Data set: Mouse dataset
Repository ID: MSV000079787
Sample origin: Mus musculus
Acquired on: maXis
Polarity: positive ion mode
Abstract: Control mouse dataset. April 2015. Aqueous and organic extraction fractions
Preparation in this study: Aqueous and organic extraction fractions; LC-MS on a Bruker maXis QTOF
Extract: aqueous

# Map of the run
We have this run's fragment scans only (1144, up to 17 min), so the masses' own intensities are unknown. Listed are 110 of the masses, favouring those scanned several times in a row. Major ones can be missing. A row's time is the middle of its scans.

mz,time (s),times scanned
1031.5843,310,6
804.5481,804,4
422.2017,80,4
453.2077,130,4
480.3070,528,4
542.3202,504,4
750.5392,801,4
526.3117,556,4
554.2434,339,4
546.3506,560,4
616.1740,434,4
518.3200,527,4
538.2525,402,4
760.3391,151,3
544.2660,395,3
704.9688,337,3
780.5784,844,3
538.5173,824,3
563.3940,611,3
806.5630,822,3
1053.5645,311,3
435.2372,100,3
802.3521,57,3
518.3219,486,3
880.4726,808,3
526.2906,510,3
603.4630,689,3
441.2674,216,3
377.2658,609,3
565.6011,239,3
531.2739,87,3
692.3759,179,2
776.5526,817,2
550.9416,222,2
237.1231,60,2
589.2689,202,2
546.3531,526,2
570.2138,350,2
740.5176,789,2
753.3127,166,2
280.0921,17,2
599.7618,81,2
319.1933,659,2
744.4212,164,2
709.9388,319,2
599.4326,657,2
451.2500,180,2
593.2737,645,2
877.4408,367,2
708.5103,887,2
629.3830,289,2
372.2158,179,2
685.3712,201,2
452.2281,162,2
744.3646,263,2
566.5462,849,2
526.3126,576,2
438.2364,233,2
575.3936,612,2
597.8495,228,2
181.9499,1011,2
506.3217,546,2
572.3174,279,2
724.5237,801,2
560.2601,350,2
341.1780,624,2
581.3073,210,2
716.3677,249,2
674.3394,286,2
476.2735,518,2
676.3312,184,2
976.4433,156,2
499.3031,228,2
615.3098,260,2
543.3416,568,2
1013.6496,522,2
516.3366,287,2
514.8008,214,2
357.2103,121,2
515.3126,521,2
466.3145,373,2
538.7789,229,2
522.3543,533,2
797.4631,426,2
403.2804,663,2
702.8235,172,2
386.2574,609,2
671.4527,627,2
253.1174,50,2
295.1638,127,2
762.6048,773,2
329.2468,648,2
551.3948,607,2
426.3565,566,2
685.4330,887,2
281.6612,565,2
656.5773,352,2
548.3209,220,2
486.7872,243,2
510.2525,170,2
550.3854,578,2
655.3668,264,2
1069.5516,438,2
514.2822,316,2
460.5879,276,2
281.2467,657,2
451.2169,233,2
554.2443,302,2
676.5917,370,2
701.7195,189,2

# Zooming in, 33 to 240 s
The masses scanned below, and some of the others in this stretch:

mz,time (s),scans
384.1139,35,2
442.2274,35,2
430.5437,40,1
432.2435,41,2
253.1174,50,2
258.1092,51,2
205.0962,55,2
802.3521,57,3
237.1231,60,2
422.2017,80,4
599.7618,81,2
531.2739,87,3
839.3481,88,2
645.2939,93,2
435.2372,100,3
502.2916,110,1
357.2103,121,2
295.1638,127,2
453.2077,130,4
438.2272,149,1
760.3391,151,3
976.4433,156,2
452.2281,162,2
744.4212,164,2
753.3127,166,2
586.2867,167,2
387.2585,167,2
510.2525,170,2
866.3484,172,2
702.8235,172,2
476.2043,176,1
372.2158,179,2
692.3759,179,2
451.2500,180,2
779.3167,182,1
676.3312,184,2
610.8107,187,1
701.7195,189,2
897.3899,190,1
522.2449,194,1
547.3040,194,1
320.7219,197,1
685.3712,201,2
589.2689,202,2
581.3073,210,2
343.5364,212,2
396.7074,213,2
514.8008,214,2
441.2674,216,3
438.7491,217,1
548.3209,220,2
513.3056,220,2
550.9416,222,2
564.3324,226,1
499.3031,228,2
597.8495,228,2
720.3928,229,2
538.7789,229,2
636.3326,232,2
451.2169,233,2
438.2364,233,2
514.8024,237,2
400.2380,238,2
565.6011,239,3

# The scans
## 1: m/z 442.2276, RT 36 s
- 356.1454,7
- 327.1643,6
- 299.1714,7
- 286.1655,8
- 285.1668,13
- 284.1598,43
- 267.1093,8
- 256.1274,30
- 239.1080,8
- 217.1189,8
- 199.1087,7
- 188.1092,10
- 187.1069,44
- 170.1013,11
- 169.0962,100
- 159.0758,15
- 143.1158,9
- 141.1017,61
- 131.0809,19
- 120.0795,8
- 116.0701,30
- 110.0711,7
Likely formula C19H31N5O7 ([M+H]+, ion C19H32N5O7+). Estimated probability 0.91. Class: Polypeptides.
Chance of each structure for C19H31N5O7 [M+H]+:
CC(N)C(=O)NC(CO)C(=O)N1CCCC1C(=O)NC(C)C(=O)N1CCCC1C(=O)O (in silico) 0.11
CC(NC(=O)C1CCCN1C(=O)C(C)NC(=O)C(N)CO)C(=O)N1CCCC1C(=O)O (in silico) 0.06
other 0.83
Annotated peaks:
110.0711 C5H8N3+
116.0701 C5H10NO2+
131.0809 C5H11N2O2+
141.1017 C7H13N2O+
159.0758 C6H11N2O3+
169.0962 C8H13N2O2+
187.1069 C8H15N2O3+
199.1087 C9H15N2O3+
217.1189 C9H17N2O4+
256.1274 C11H18N3O4+
284.1598 C13H22N3O4+
299.1714 C13H23N4O4+
327.1643 C14H23N4O5+
356.1454 C15H22N3O7+

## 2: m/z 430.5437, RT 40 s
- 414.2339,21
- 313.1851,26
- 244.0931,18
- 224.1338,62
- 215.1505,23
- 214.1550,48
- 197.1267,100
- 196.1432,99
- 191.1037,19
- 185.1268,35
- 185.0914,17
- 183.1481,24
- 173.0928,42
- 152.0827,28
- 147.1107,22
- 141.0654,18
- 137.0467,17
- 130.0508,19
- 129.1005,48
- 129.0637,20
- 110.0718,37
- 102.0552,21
Low-mass fragments fit 102.0552 C4H8NO2+. No confident formula. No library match.

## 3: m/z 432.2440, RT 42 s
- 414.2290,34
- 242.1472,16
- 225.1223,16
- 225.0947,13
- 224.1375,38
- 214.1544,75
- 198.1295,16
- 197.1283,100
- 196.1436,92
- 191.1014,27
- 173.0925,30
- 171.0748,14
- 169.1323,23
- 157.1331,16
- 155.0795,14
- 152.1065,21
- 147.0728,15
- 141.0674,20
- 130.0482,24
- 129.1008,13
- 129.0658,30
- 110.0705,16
Likely formula C18H33N5O7 ([M+H]+, ion C18H34N5O7+). Estimated probability 0.93.
Chance of each structure for C18H33N5O7 [M+H]+:
CC(C)CC(NC(=O)C(N)CCC(N)=O)C(=O)NC(C)C(=O)NC(C(=O)O)C(C)O (in silico) 0.12
CCC(C)C(NC(=O)C(N)CCC(N)=O)C(=O)NC(C)C(=O)NC(C(=O)O)C(C)O (in silico) 0.06
other 0.82
Annotated peaks:
110.0705 C5H8N3+
129.0658 C5H9N2O2+
152.1065 C9H14NO+
155.0795 C5H9N5O+•
157.1331 C8H17N2O+
169.1323 C9H17N2O+
173.0925 C7H13N2O3+
191.1014 C7H15N2O4+
196.1436 C10H18N3O+
197.1283 C10H17N2O2+
214.1544 C10H20N3O2+
224.1375 C11H18N3O2+
225.1223 C11H17N2O3+

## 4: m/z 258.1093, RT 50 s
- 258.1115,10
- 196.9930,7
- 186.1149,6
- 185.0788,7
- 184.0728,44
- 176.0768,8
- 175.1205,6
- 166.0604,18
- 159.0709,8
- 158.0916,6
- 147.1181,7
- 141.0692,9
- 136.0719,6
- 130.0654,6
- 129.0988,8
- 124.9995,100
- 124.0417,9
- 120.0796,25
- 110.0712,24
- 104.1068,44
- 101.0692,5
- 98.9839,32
The ion is C8H21NO6P+. Estimated probability 1.00.
Annotated peaks:
98.9839 H4O4P+
104.1068 C5H14NO+
124.9995 C2H6O4P+
184.0728 C5H15NO4P+
258.1115 C8H21NO6P+ (precursor)

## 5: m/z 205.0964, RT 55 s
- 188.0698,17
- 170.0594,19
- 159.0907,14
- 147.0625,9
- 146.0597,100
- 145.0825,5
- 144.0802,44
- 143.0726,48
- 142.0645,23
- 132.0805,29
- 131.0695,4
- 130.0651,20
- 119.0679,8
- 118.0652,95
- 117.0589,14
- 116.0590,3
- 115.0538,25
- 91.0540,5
Neutral formula C11H12N2O2 ([M+H]+); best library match Tryptophan, SMILES NC(Cc1c[nH]c2ccccc12)C(=O)O. Belongs to Organoheterocyclic compounds / Indoles and derivatives.
Annotated peaks:
91.0540 C7H7+
115.0538 C9H7+
118.0652 C8H8N+ (*c1c[nH]c2ccccc12)
130.0651 C9H8N+ indolylmethyl (quinolinium)
132.0805 C9H10N+ (*Cc1c[nH]c2ccccc12)
142.0645 C10H8N+
143.0726 C10H9N+•
144.0802 C10H10N+
146.0597 C9H8NO+
159.0907 C10H11N2+ tryptophan immonium
170.0594 C11H8NO+
188.0698 C11H10NO2+

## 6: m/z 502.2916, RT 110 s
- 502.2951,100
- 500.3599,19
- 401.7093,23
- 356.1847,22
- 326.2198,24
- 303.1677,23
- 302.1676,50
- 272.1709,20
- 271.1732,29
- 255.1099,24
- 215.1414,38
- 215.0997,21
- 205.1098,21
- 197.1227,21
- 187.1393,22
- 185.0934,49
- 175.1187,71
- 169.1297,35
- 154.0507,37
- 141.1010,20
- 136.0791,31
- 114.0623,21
No confident formula. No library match.

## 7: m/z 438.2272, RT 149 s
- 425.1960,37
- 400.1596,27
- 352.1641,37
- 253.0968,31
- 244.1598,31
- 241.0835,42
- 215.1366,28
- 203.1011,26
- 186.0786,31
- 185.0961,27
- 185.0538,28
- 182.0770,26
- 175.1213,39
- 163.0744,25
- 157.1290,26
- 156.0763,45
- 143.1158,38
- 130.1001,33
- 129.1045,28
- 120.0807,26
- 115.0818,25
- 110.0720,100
No confident formula. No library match.

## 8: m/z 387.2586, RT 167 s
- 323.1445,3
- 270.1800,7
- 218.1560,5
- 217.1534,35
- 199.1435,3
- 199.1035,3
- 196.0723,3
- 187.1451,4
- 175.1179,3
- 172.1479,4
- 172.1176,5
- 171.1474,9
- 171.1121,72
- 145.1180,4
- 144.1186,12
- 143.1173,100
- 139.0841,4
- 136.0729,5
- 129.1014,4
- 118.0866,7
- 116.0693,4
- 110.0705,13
Likely formula C18H34N4O5 ([M+H]+, ion C18H35N4O5+). Estimated probability 0.96. Class: Polypeptides.
Chance of each structure for C18H34N4O5 [M+H]+:
CC(N)C(=O)NC(C(=O)NC(C(=O)NC(C(=O)O)C(C)C)C(C)C)C(C)C (in silico) 0.16
other 0.84
Annotated peaks:
110.0705 C5H8N3+
118.0866 C5H12NO2+
143.1173 C7H15N2O+
171.1121 C8H15N2O2+
171.1474 C9H19N2O+
217.1534 C10H21N2O3+
270.1800 C13H24N3O3+

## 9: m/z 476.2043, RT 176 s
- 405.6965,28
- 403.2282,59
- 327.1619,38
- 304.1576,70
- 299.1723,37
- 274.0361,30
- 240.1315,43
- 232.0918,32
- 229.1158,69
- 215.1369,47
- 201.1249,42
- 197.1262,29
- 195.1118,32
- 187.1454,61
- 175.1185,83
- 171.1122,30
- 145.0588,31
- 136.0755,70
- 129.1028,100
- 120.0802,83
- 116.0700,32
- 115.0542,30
Low-mass fragments fit 116.0700 C5H10NO2+, 115.0542 C9H7+. Candidate ion formulas, none certain: C20H34N3O8S+, score 0.08. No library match.

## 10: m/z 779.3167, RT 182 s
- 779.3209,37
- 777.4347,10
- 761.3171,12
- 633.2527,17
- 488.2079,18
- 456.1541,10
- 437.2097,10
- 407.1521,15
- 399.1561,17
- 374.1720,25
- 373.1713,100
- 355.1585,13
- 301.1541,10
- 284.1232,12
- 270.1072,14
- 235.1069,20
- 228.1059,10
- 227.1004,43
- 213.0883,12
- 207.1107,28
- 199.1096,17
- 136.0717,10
Likely formula C33H46N8O14 ([M+H]+, ion C33H47N8O14+). Estimated probability 0.89. Class: Polypeptides.
Chance of each structure for C33H46N8O14 [M+H]+:
CC(NC(=O)CNC(=O)C(CCC(=O)O)NC(=O)C1CCCN1C(=O)C(CC(=O)O)NC(=O)CNC(=O)C(Cc1ccccc1)NC(=O)C(N)CO)C(=O)O (in silico) 0.13
other 0.87
Annotated peaks:
136.0717 C3H10N3O3+
213.0883 C10H9N6+
235.1069 C12H15N2O3+
301.1541 C17H21N2O3+
779.3209 C33H47N8O14+ (precursor)

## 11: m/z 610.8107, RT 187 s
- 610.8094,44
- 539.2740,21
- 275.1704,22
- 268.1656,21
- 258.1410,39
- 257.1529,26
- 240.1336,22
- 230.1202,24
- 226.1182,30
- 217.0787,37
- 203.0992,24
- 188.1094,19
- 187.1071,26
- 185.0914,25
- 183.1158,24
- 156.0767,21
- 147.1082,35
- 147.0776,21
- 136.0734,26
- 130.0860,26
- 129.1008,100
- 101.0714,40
Low-mass fragments fit 101.0714 C4H9N2O+. No confident formula. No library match.

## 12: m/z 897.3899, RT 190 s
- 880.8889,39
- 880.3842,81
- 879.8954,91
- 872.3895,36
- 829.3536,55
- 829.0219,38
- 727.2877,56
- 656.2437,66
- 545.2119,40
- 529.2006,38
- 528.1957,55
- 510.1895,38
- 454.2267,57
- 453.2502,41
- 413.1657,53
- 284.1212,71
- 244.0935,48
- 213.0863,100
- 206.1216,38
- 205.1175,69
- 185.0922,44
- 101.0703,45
Low-mass fragments fit 101.0703 C4H9N2O+. No confident formula. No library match.

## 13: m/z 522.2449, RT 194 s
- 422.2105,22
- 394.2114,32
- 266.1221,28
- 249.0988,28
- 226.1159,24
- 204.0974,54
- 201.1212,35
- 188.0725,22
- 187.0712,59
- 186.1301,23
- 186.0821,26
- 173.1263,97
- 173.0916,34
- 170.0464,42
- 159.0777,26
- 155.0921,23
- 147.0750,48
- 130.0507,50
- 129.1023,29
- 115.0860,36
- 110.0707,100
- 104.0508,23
Low-mass fragments fit 147.0750 C5H11N2O3+, 115.0860 C5H11N2O+. No confident formula. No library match.

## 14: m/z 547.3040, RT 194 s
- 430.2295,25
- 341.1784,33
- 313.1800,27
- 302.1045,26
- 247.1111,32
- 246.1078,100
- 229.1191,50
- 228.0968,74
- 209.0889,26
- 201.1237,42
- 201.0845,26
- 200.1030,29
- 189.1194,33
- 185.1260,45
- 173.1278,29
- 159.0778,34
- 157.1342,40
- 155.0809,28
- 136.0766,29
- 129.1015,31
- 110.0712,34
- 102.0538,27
Low-mass fragments fit 157.1342 C8H17N2O+, 102.0538 C4H8NO2+. No confident formula. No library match.

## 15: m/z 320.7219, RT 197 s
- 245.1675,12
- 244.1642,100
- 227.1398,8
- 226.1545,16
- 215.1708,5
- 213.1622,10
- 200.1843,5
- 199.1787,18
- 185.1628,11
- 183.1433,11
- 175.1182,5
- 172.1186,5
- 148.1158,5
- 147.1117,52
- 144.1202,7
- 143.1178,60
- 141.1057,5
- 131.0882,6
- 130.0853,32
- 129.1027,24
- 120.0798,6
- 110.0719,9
No confident formula. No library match.

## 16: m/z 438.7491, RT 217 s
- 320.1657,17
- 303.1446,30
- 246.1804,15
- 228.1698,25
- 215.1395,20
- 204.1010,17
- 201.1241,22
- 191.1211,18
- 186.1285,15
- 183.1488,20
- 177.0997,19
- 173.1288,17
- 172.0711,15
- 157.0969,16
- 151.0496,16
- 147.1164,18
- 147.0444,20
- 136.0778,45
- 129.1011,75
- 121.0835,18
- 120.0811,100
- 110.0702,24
Low-mass fragments fit 147.1164 C11H15+. No confident formula. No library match.

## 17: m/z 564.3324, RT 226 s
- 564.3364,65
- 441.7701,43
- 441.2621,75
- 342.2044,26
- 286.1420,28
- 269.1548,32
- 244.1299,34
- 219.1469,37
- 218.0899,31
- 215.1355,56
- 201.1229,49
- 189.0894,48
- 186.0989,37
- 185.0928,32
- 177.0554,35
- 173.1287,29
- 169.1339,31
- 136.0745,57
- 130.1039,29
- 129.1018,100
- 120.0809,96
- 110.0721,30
Low-mass fragments fit 169.1339 C9H17N2O+. No confident formula. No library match.

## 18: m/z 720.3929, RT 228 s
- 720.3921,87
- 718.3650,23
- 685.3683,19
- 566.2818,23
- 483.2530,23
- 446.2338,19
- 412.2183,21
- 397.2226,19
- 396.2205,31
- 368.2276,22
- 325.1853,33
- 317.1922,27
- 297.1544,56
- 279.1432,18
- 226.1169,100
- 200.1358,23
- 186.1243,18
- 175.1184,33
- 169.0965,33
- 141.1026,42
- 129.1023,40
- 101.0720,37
Best formula C41H47F2N9O as [M+H]+; not identified further.
Annotated peaks:
141.1026 C7H13N2O+
297.1544 C14H17N8+
317.1922 C20H25F2N+•
325.1853 C16H21N8+
368.2276 C18H26N9+
397.2226 C20H26FN8+
720.3921 C41H48F2N9O+ (precursor)

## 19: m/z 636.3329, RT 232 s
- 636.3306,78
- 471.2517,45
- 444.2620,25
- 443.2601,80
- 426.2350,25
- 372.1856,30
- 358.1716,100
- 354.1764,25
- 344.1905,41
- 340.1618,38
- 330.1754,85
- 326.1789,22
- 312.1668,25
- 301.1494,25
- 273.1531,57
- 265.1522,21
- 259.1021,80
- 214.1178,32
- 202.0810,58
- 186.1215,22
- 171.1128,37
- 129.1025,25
Likely formula C29H45N7O9 ([M+H]+, ion C29H46N7O9+). Estimated probability 0.91. Class: Polypeptides.
Annotated peaks:
171.1128 C8H15N2O2+
202.0810 C7H12N3O4+
214.1178 C9H16N3O3+
358.1716 C14H24N5O6+
636.3306 C29H46N7O9+ (precursor)

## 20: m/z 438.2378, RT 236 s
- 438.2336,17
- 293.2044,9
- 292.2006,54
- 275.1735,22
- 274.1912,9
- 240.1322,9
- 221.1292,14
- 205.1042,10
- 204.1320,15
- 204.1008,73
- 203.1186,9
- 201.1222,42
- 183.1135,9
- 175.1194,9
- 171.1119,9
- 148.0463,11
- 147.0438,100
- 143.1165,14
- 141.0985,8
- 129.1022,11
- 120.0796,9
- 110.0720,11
Tentatively Dicoumaroyl Spermidine, O=C(C=Cc1ccc(O)cc1)NCCCCNCCCNC(=O)C=Cc1ccc(O)cc1 (C25H31N3O4, [M+H]+). Estimated probability 0.55.
Chance of each structure for C25H31N3O4 [M+H]+:
Dicoumaroyl Spermidine, O=C(C=Cc1ccc(O)cc1)NCCCCNCCCNC(=O)C=Cc1ccc(O)cc1 0.55
O=C1CC(c2ccc(O)cc2)NCCCN(C(=O)C=Cc2ccc(O)cc2)CCCCN1 0.14
other 0.31
Annotated peaks:
143.1165 C7H15N2O+
147.0438 C9H7O2+
171.1119 C8H15N2O2+
183.1135 C9H15N2O2+
201.1222 C9H17N2O3+
203.1186 C12H15N2O+
204.1008 C12H14NO2+
221.1292 C12H17N2O2+
240.1322 C11H18N3O3+
274.1912 C16H24N3O+
275.1735 C16H23N2O2+
292.2006 C16H26N3O2+
438.2336 C25H32N3O4+ (precursor)

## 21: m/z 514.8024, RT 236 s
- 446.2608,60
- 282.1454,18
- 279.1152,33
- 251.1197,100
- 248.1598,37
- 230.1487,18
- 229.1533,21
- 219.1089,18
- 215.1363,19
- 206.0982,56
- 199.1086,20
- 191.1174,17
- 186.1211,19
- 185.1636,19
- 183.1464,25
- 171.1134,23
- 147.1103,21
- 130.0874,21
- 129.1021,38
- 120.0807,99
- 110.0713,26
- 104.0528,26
No confident formula. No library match.

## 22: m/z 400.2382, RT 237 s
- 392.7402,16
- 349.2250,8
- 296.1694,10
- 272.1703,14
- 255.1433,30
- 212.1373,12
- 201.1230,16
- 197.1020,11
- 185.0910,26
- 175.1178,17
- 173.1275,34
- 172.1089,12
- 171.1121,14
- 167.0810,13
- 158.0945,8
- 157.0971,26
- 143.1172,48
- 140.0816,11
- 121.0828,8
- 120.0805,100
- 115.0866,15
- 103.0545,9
Low-mass fragments fit 115.0866 C5H11N2O+, 103.0545 C8H7+. No confident formula. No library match.

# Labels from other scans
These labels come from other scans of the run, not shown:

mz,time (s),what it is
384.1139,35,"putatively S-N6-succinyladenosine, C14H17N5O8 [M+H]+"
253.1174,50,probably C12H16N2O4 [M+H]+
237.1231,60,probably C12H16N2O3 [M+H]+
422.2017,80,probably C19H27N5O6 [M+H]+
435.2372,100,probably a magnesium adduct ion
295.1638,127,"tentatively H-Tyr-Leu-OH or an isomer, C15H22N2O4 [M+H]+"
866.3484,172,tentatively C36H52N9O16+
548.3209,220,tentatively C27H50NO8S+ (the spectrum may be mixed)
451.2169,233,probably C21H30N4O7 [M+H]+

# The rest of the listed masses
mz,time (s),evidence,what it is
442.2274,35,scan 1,probably C19H31N5O7 [M+H]+
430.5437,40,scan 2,unlabelled
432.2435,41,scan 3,probably C18H33N5O7 [M+H]+
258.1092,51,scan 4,C8H21NO6P+
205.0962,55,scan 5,"putatively Tryptophan, C11H12N2O2 [M+H]+"
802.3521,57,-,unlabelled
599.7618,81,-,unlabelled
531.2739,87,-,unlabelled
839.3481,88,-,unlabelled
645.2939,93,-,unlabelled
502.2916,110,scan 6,unlabelled
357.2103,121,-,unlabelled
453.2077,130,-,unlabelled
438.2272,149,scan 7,unlabelled
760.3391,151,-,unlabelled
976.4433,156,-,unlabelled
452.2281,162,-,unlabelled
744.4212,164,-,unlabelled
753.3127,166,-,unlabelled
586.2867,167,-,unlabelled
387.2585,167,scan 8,probably C18H34N4O5 [M+H]+
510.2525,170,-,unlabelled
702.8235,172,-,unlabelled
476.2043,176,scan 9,unlabelled
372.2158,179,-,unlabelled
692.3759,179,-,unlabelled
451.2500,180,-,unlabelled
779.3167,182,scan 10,probably C33H46N8O14 [M+H]+
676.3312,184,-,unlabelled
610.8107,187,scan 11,unlabelled
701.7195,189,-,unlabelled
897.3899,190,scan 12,unlabelled
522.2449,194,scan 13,unlabelled
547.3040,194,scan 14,unlabelled
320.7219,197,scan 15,unlabelled
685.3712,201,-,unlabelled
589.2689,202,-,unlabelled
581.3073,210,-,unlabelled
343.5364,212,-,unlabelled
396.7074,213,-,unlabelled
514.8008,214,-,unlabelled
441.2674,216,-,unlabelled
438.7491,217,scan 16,unlabelled
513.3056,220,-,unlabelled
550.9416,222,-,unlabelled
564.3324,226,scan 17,unlabelled
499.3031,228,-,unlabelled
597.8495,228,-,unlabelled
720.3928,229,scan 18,probably C41H47F2N9O [M+H]+
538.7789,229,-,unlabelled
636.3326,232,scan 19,probably C29H45N7O9 [M+H]+
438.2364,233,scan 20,"tentatively Dicoumaroyl Spermidine, C25H31N3O4 [M+H]+"
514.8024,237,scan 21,unlabelled
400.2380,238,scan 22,unlabelled
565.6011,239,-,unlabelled